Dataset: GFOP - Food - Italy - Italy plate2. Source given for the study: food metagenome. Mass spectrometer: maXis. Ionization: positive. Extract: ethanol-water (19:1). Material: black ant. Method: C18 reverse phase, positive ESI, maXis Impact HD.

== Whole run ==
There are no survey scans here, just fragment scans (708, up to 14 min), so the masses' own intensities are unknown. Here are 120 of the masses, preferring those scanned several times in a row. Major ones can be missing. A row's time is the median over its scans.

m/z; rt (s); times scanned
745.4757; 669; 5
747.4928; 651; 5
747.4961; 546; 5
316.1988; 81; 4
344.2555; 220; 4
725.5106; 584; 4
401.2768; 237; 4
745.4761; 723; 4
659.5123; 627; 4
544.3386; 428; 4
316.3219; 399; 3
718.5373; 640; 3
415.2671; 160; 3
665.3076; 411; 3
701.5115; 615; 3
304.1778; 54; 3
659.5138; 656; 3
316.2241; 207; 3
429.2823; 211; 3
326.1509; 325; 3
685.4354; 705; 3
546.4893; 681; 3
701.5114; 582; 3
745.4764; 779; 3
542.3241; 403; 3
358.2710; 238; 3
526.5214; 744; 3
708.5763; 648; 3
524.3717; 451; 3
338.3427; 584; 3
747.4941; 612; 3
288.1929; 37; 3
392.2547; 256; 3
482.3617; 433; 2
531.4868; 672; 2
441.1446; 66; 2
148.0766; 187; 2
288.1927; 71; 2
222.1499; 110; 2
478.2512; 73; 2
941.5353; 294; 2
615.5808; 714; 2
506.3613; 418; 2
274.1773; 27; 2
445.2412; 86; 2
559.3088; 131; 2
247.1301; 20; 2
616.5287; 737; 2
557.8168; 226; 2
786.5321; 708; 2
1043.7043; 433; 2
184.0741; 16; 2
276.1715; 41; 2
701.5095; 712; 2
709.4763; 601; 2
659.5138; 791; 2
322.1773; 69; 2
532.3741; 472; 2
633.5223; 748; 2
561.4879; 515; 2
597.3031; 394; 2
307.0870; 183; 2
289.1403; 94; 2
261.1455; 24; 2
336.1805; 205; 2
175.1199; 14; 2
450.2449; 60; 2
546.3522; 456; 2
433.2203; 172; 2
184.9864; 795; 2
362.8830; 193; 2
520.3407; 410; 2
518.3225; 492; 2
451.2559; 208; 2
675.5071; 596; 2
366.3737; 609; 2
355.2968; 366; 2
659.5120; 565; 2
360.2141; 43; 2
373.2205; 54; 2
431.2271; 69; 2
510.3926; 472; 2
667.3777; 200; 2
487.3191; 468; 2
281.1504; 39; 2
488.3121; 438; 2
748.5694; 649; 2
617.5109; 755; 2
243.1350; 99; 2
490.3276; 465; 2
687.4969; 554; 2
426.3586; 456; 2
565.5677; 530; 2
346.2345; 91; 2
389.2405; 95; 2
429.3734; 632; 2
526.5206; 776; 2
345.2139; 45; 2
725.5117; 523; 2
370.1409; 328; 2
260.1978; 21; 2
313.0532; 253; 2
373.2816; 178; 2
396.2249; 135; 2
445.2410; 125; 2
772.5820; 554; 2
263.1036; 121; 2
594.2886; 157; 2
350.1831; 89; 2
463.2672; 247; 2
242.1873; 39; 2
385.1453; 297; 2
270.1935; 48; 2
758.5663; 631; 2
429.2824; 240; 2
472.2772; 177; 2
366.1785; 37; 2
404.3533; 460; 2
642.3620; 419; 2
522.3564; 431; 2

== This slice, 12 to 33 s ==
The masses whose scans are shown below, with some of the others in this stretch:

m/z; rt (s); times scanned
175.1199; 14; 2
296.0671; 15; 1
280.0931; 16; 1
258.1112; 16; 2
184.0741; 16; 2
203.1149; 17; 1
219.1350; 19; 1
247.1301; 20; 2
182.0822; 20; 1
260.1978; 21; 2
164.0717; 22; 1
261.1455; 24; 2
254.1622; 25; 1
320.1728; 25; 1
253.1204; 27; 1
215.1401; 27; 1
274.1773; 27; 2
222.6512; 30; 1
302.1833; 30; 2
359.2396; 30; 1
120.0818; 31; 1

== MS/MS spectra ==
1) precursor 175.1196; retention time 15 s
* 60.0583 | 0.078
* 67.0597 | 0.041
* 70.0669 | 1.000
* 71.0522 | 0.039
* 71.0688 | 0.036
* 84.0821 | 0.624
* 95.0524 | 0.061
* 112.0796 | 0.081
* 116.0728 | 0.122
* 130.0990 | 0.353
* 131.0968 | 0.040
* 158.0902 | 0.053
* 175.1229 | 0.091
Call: Ion formula C6H15N4O2+; adduct and structure open. May be an in-source fragment. Much of the strong signal is not assigned to this ion.

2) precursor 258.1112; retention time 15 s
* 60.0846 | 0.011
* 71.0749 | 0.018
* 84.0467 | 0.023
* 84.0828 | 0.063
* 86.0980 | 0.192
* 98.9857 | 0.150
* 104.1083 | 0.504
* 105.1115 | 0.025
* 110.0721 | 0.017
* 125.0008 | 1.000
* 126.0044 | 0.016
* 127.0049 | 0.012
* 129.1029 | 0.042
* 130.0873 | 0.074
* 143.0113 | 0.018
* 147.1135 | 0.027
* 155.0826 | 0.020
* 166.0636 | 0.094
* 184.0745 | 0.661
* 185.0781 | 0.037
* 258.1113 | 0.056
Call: [M+H]+, C8H20NO6P, [N+](C)(C)(C)CCOP(=O)([O-])OCC(O)CO, Glycero-3-phosphocholine [level 2].
Fragment ions: 86.0980 C5H12N+; 98.9857 H4O4P+; 104.1083 C5H14NO+ choline; 125.0008 C2H6O4P+; 166.0636 C5H13NO3P+ from *P(=O)([O-])OCC[N+](C)(C)C; 184.0745 C5H15NO4P+ phosphocholine head group; 258.1113 C8H21NO6P+ (precursor)

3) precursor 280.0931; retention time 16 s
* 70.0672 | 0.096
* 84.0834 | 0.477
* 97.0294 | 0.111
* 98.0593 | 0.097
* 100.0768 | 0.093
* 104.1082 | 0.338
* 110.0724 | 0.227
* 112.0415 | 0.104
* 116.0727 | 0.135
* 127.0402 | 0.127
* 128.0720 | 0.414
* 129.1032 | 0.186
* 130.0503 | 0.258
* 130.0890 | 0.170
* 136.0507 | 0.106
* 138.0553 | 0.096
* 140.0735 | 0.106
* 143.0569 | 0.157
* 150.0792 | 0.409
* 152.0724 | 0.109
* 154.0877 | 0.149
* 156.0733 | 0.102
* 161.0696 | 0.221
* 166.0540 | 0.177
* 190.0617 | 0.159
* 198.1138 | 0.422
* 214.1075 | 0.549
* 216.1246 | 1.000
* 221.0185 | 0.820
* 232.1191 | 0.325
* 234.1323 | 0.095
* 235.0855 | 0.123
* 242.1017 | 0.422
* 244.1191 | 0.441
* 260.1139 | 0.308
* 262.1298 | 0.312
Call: Elutes with scan 2, and the two masses fit one molecule, C8H20NO6P, as [M+H]+ there and [M+Na]+ here. So this ion is probably C8H20NNaO6P+.

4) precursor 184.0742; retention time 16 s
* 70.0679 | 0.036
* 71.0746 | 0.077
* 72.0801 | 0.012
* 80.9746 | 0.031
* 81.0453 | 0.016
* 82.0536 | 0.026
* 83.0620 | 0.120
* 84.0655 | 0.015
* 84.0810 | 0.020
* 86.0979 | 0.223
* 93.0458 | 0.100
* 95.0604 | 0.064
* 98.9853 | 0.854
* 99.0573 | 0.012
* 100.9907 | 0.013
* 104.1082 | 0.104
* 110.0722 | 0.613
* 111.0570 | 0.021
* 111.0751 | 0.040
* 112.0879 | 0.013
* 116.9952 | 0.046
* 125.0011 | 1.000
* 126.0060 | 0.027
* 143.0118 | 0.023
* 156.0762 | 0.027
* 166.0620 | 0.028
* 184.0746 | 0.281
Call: Likely Phosphocholine, C[N+](C)(C)CCOP(=O)([O-])O (C5H15NO4P, [M]+). This scan alone may not settle the call.
Chance of each structure for C5H14NO4P [M]+: Phosphocholine, C[N+](C)(C)CCOP(=O)([O-])O: 87%; not listed: 13%
Fragment ions: 86.0979 C5H12N+ loss of H3PO4; 98.9853 H4O4P+ loss of C5H11N; 104.1082 C5H14NO+ choline; 125.0011 C2H6O4P+ loss of C3H9N; 184.0746 C5H15NO4P+ (precursor)

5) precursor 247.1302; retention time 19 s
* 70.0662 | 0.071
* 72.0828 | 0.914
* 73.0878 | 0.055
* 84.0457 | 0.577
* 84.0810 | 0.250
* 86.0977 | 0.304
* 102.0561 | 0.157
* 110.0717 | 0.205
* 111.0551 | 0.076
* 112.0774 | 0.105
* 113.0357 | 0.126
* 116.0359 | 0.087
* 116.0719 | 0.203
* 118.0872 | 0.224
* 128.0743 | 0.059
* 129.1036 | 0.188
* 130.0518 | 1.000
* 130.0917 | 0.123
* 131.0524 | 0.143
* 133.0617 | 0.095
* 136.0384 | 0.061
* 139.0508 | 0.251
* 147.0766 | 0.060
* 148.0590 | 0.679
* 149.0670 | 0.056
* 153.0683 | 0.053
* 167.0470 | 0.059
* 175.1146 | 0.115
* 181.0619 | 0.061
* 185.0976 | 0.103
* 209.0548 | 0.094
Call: Mass differences fit C5H7NO3 to 118.0872. Small ions: 129.1036 C6H13N2O+, 118.0872 C5H12NO2+, 116.0719 C5H10NO2+, 116.0359 C4H6NO3+, 113.0357 C4H5N2O2+, 110.0717 C5H8N3+, 102.0561 C4H8NO2+, 86.0977 C5H12N+, 84.0810 C5H10N+, 84.0457 C4H6NO+, 70.0662 C4H8N+. Often a marker: 110.0717 (histidine immonium), 86.0977 (leucine or isoleucine immonium), 84.0810 (lysine or pipecolate immonium); isomers are possible.

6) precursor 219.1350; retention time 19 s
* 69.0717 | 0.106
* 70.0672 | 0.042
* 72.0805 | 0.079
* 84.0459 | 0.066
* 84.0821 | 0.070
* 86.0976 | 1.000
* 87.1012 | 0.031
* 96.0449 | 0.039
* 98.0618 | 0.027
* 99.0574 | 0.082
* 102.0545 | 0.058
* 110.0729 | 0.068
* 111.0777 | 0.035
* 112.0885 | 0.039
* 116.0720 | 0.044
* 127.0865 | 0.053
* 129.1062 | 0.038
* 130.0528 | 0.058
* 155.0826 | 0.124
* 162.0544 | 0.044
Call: C9H19N2O4+; most likely C9H18N2O4 as [M+H]+. No structure assigned. Likely class: Carboxylic acids and derivatives.
Chance of each structure for C9H18N2O4 [M+H]+: isoleucylserine, CCC(C)C(N)C(=O)NC(CO)C(=O)O: 19%; not listed: 81%
Fragment ions: 72.0805 C4H10N+; 84.0459 C4H6NO+; 84.0821 C5H10N+; 86.0976 C5H12N+; 116.0720 C5H10NO2+; 127.0865 C6H11N2O+ loss of C3H8O3; 155.0826 C7H11N2O2+

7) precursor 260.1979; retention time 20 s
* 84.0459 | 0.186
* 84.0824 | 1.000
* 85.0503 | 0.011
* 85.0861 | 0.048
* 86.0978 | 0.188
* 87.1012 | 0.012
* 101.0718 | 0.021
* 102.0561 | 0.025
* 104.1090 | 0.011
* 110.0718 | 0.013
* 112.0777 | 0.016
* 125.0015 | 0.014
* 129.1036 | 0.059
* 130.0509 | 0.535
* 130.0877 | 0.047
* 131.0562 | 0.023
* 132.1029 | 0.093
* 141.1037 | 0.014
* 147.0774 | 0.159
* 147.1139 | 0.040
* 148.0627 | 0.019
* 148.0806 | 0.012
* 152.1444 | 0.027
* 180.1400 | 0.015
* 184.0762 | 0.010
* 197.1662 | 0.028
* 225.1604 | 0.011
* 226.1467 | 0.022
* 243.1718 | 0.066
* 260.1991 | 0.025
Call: C12H26N3O3+; most likely C12H25N3O3 as [M+H]+. No structure assigned. Likely class: Carboxylic acids and derivatives.
Chance of each structure for C12H25N3O3 [M+H]+: Lysyl-Isoleucine, CCC(C)C(NC(=O)C(N)CCCCN)C(=O)O: 9%; isoleucyl-lysine, CCC(C)C(N)C(=O)NC(CCCCN)C(=O)O: 5%; H-Lys-Leu-OH, CC(C)CC(NC(=O)C(N)CCCCN)C(=O)O: 5%; 6-amino-2-(2-aminohexanoylamino)hexanoic acid, CCCCC(N)C(=O)NC(CCCCN)C(=O)O: 3%; not listed: 78%
Fragment ions: 84.0459 C4H6NO+; 84.0824 C5H10N+; 86.0978 C5H12N+; 129.1036 C6H13N2O+; 130.0509 C5H8NO3+; 130.0877 C6H12NO2+; 132.1029 C6H14NO2+; 147.0774 C5H11N2O3+; 147.1139 C6H15N2O2+; 243.1718 C12H23N2O3+ loss of NH3; 260.1991 C12H26N3O3+ (precursor)

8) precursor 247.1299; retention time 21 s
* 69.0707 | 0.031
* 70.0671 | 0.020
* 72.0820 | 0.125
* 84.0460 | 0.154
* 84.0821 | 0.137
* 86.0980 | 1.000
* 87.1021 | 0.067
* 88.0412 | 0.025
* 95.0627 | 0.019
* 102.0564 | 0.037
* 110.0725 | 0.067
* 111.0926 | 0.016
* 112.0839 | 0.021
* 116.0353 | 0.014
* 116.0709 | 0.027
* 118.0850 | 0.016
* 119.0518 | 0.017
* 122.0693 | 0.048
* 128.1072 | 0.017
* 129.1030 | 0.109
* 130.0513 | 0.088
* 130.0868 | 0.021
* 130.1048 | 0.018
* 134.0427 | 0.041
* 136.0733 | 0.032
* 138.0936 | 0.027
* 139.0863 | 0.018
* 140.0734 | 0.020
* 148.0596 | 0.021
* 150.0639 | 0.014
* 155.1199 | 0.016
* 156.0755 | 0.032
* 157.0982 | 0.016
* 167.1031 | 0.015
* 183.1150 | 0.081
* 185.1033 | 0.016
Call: Small ions: 130.0513 C5H8NO3+, 84.0821 C5H10N+, 72.0820 C4H10N+.

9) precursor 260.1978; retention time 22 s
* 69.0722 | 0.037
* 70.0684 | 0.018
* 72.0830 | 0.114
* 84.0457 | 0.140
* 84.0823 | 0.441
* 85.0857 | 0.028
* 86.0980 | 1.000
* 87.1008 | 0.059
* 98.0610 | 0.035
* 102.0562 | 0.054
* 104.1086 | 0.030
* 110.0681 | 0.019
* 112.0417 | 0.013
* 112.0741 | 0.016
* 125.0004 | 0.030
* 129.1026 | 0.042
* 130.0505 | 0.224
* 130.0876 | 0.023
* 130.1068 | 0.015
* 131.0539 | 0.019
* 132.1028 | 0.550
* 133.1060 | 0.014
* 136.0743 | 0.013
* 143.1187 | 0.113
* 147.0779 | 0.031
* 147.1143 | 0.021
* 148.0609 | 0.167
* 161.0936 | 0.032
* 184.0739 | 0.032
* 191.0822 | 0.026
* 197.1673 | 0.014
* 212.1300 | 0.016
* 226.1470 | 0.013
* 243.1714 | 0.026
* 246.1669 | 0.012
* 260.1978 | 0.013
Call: C12H26N3O3+; most likely C12H25N3O3 as [M+H]+. No structure assigned. This scan alone may not settle the call.
Chance of each structure for C12H25N3O3 [M+H]+: Lysyl-Isoleucine, CCC(C)C(NC(=O)C(N)CCCCN)C(=O)O: 8%; isoleucyl-lysine, CCC(C)C(N)C(=O)NC(CCCCN)C(=O)O: 5%; H-Lys-Leu-OH, CC(C)CC(NC(=O)C(N)CCCCN)C(=O)O: 4%; 6-amino-2-(2-aminohexanoylamino)hexanoic acid, CCCCC(N)C(=O)NC(CCCCN)C(=O)O: 3%; not listed: 80%
Fragment ions: 84.0457 C4H6NO+; 84.0823 C5H10N+; 86.0980 C5H12N+; 102.0562 C4H8NO2+; 129.1026 C6H13N2O+; 130.0505 C5H8NO3+; 132.1028 C6H14NO2+; 143.1187 C7H15N2O+; 260.1978 C12H26N3O3+ (precursor)

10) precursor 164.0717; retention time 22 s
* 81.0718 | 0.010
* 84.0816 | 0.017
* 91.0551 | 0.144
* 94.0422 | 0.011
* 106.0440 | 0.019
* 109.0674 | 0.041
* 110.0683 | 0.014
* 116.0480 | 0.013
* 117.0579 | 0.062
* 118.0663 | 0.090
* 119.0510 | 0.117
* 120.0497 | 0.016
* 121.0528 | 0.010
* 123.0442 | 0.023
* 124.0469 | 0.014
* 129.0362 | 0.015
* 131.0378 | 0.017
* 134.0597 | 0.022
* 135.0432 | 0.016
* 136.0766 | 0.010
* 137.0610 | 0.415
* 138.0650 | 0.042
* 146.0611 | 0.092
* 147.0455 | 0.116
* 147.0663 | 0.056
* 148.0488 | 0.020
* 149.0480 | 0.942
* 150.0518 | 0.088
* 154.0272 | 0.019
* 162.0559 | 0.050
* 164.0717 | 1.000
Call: C9H10NO2+; most likely C9H9NO2 as [M+H]+. No structure assigned.
Chance of each structure for C9H9NO2 [M+H]+: 3,4-dihydroisoquinoline-6,7-diol, Oc1cc2c(cc1O)CCN=C2: 28%; 3,4-dihydroisoquinoline-7,8-diol, Oc1ccc2c(c1O)C=NCC2: 6%; not listed: 66%
Fragment ions: 91.0551 C7H7+ loss of C2H3NO2; 118.0663 C8H8N+ loss of CH2O2; 137.0610 C8H9O2+ loss of HCN; 146.0611 C9H8NO+ loss of H2O; 147.0455 C9H7O2+ loss of NH3; 149.0480 C8H7NO2+•; 164.0717 C9H10NO2+ (precursor)

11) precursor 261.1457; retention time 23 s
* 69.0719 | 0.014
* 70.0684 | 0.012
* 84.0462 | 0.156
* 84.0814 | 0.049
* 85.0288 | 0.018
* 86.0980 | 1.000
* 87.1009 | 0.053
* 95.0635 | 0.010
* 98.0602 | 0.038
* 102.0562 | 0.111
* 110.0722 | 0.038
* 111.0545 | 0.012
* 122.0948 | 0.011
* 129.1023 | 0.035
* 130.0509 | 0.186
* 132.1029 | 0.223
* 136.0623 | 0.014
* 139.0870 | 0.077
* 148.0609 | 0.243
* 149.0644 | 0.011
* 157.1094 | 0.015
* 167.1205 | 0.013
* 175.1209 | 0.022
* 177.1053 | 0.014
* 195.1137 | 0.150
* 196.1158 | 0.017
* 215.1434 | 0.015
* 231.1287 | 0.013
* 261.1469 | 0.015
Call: Likely Leu-Glu, CC(C)CC(N)C(=O)NC(CCC(=O)O)C(=O)O or a close isomer (C11H20N2O5, [M+H]+). Likely class: Carboxylic acids and derivatives.
Fragment ions: 84.0814 C5H10N+; 86.0980 C5H12N+; 102.0562 C4H8NO2+; 130.0509 C5H8NO3+; 132.1029 C6H14NO2+; 139.0870 C7H11N2O+; 148.0609 C5H10NO4+; 195.1137 C10H15N2O2+; 261.1469 C11H21N2O5+ (precursor)

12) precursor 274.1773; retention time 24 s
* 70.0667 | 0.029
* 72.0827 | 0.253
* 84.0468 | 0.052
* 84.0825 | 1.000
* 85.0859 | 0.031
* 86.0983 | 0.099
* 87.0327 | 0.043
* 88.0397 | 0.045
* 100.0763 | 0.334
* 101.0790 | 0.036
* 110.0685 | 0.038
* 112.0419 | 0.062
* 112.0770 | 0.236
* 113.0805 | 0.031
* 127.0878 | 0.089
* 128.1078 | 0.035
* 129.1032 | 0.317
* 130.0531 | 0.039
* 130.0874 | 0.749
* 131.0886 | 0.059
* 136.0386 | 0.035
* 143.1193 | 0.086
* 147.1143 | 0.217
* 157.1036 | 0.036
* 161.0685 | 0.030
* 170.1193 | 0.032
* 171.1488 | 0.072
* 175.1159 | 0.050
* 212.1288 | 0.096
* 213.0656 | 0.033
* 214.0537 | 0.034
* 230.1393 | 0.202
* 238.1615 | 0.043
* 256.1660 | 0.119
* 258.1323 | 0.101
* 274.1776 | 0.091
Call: Best ion formula, uncertain: C12H24N3O4+. Likely class: Carboxylic acids and derivatives.
Fragment ions: 88.0397 C3H6NO2+; 100.0763 C5H10NO+; 112.0770 C6H10NO+; 127.0878 C6H11N2O+; 129.1032 C6H13N2O+; 130.0874 C6H12NO2+; 143.1193 C7H15N2O+; 147.1143 C6H15N2O2+; 212.1288 C11H18NO3+ loss of CH6N2O; 230.1393 C11H20NO4+ loss of CH4N2; 274.1776 C12H24N3O4+ (precursor)

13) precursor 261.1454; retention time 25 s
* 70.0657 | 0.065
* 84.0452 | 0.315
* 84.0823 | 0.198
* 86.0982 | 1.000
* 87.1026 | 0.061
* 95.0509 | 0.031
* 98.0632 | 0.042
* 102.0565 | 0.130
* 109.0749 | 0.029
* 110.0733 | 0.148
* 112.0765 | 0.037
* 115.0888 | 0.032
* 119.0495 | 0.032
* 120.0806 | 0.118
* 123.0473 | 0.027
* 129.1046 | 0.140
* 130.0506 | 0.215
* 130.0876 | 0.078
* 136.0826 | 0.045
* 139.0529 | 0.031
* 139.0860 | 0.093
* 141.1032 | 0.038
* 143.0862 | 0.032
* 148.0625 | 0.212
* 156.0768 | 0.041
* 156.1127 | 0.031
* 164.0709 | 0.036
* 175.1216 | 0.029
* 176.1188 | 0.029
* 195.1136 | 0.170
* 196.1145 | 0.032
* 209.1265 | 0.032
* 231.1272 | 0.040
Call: Best ion formula, uncertain: C11H21N2O5+. May be an in-source fragment.
Fragment ions: 70.0657 C4H8N+; 84.0452 C4H6NO+; 84.0823 C5H10N+; 102.0565 C4H8NO2+; 130.0506 C5H8NO3+; 130.0876 C6H12NO2+; 148.0625 C5H10NO4+; 195.1136 C10H15N2O2+

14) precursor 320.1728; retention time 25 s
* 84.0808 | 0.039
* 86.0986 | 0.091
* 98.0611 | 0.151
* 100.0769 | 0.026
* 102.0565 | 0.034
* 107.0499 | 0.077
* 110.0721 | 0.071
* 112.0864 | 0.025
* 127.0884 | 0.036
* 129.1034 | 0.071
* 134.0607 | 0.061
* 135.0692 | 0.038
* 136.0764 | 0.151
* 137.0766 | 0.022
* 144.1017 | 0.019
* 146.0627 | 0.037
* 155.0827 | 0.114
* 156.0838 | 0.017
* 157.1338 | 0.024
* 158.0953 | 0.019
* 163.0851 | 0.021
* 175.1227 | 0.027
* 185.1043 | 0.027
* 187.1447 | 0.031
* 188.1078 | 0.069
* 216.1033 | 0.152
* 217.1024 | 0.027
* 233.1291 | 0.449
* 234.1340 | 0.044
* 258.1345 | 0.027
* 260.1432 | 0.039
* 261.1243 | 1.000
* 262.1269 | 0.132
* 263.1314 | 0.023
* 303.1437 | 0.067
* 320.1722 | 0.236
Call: Tentatively N=C(N)NCCCC1NC(=O)C(Cc2ccc(O)cc2)NC1=O or a related isomer (C15H21N5O3, [M+H]+).
Fragment ions: 98.0611 C5H8NO+; 107.0499 C7H7O+; 110.0721 C5H8N3+; 129.1034 C6H13N2O+; 134.0607 C8H8NO+; 136.0764 C8H10NO+; 155.0827 C7H11N2O2+; 188.1078 C12H14NO+; 216.1033 C13H14NO2+; 261.1243 C14H17N2O3+ loss of CH5N3; 320.1722 C15H22N5O3+ (precursor)

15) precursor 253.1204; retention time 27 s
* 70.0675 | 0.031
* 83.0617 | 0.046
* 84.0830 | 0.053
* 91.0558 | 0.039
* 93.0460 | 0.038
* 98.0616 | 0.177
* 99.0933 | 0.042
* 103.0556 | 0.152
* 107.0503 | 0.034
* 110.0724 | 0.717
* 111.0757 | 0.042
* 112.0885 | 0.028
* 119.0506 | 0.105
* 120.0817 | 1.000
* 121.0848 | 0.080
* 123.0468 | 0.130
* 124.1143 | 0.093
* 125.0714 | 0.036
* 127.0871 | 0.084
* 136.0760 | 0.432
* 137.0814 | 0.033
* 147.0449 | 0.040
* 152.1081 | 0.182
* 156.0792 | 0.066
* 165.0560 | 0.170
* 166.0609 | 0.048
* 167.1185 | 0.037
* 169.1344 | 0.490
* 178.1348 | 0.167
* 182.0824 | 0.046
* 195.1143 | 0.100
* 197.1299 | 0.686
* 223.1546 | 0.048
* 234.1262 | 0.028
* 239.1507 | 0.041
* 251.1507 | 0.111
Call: Small ions: 152.1081 C9H14NO+, 120.0817 C8H10N+, 103.0556 C8H7+, 98.0616 C5H8NO+. Often a marker: 120.0817 (phenylalanine immonium); isomers are possible.

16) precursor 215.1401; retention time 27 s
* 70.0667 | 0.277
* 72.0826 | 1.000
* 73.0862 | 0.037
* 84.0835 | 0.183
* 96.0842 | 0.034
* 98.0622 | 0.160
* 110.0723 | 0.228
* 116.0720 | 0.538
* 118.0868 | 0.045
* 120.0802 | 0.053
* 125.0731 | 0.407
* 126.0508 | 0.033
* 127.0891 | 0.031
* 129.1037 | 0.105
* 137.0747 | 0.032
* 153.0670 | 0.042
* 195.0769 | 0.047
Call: Small ions: 129.1037 C6H13N2O+, 116.0720 C5H10NO2+.

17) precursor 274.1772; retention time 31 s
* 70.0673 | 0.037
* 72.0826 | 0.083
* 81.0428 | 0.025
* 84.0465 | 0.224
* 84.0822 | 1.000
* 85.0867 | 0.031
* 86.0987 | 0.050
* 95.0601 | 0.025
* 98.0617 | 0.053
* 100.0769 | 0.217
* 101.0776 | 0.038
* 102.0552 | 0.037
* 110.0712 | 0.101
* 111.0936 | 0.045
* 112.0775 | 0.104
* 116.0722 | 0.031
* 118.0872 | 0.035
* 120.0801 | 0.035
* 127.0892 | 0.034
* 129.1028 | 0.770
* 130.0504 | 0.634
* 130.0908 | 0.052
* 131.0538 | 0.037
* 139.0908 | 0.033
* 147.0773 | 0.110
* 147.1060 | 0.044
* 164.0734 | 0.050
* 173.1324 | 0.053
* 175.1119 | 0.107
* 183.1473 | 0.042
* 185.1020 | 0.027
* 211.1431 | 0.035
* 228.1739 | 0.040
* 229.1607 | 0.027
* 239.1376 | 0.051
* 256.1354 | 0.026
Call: C12H24N3O4+; most likely C12H23N3O4 as [M+H]+. No structure assigned. Likely class: Carboxylic acids and derivatives.
Chance of each structure for C12H23N3O4 [M+H]+: Gly-Val-Val, CC(C)C(NC(=O)C(NC(=O)CN)C(C)C)C(=O)O: 7%; CC(C)C(NC(=O)C(CCCCN)NC=O)C(=O)O (in silico): 6%; CC(C)C(NC(=O)C(N)CCCCNC=O)C(=O)O (in silico): 3%; not listed: 84%
Fragment ions: 84.0822 C5H10N+; 98.0617 C5H8NO+; 100.0769 C5H10NO+; 110.0712 C5H8N3+; 112.0775 C6H10NO+; 129.1028 C6H13N2O+; 130.0504 C5H8NO3+; 147.0773 C5H11N2O3+; 175.1119 C10H13N3+•

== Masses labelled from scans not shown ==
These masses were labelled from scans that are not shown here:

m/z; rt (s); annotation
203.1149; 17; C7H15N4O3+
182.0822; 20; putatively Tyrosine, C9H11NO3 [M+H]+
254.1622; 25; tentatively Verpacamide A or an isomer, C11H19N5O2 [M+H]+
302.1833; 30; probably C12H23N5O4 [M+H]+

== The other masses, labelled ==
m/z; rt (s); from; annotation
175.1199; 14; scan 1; probably C6H15N4O2+ (the spectrum may be mixed)
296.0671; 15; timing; probably [M+K]+ of the molecule that gives 258.1112 (putatively Glycero-3-phosphocholine)
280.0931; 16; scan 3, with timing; probably [M+Na]+ of the molecule that gives 258.1112 (putatively Glycero-3-phosphocholine)
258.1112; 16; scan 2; putatively Glycero-3-phosphocholine, C8H20NO6P [M+H]+
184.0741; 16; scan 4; likely Phosphocholine, C5H15NO4P [M]+
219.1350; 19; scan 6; probably C9H18N2O4 [M+H]+
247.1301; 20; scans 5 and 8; not assigned
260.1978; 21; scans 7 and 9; probably C12H25N3O3 [M+H]+
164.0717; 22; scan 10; probably C9H9NO2 [M+H]+
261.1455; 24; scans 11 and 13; likely Leu-Glu or an isomer, C11H20N2O5 [M+H]+
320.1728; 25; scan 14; tentatively N=C(N)NCCCC1NC(=O)C(Cc2ccc(O)cc2)NC1=O or an isomer, C15H21N5O3 [M+H]+
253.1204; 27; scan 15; not assigned
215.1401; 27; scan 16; not assigned
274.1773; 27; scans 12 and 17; probably C12H23N3O4 [M+H]+
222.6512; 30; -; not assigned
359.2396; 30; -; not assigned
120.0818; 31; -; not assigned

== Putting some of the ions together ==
- At 16 s, 3 masses probably come from one molecule, putatively Glycero-3-phosphocholine (C8H20NO6P): 258.1112 [M+H]+, 280.0931 [M+Na]+ and 296.0671 [M+K]+.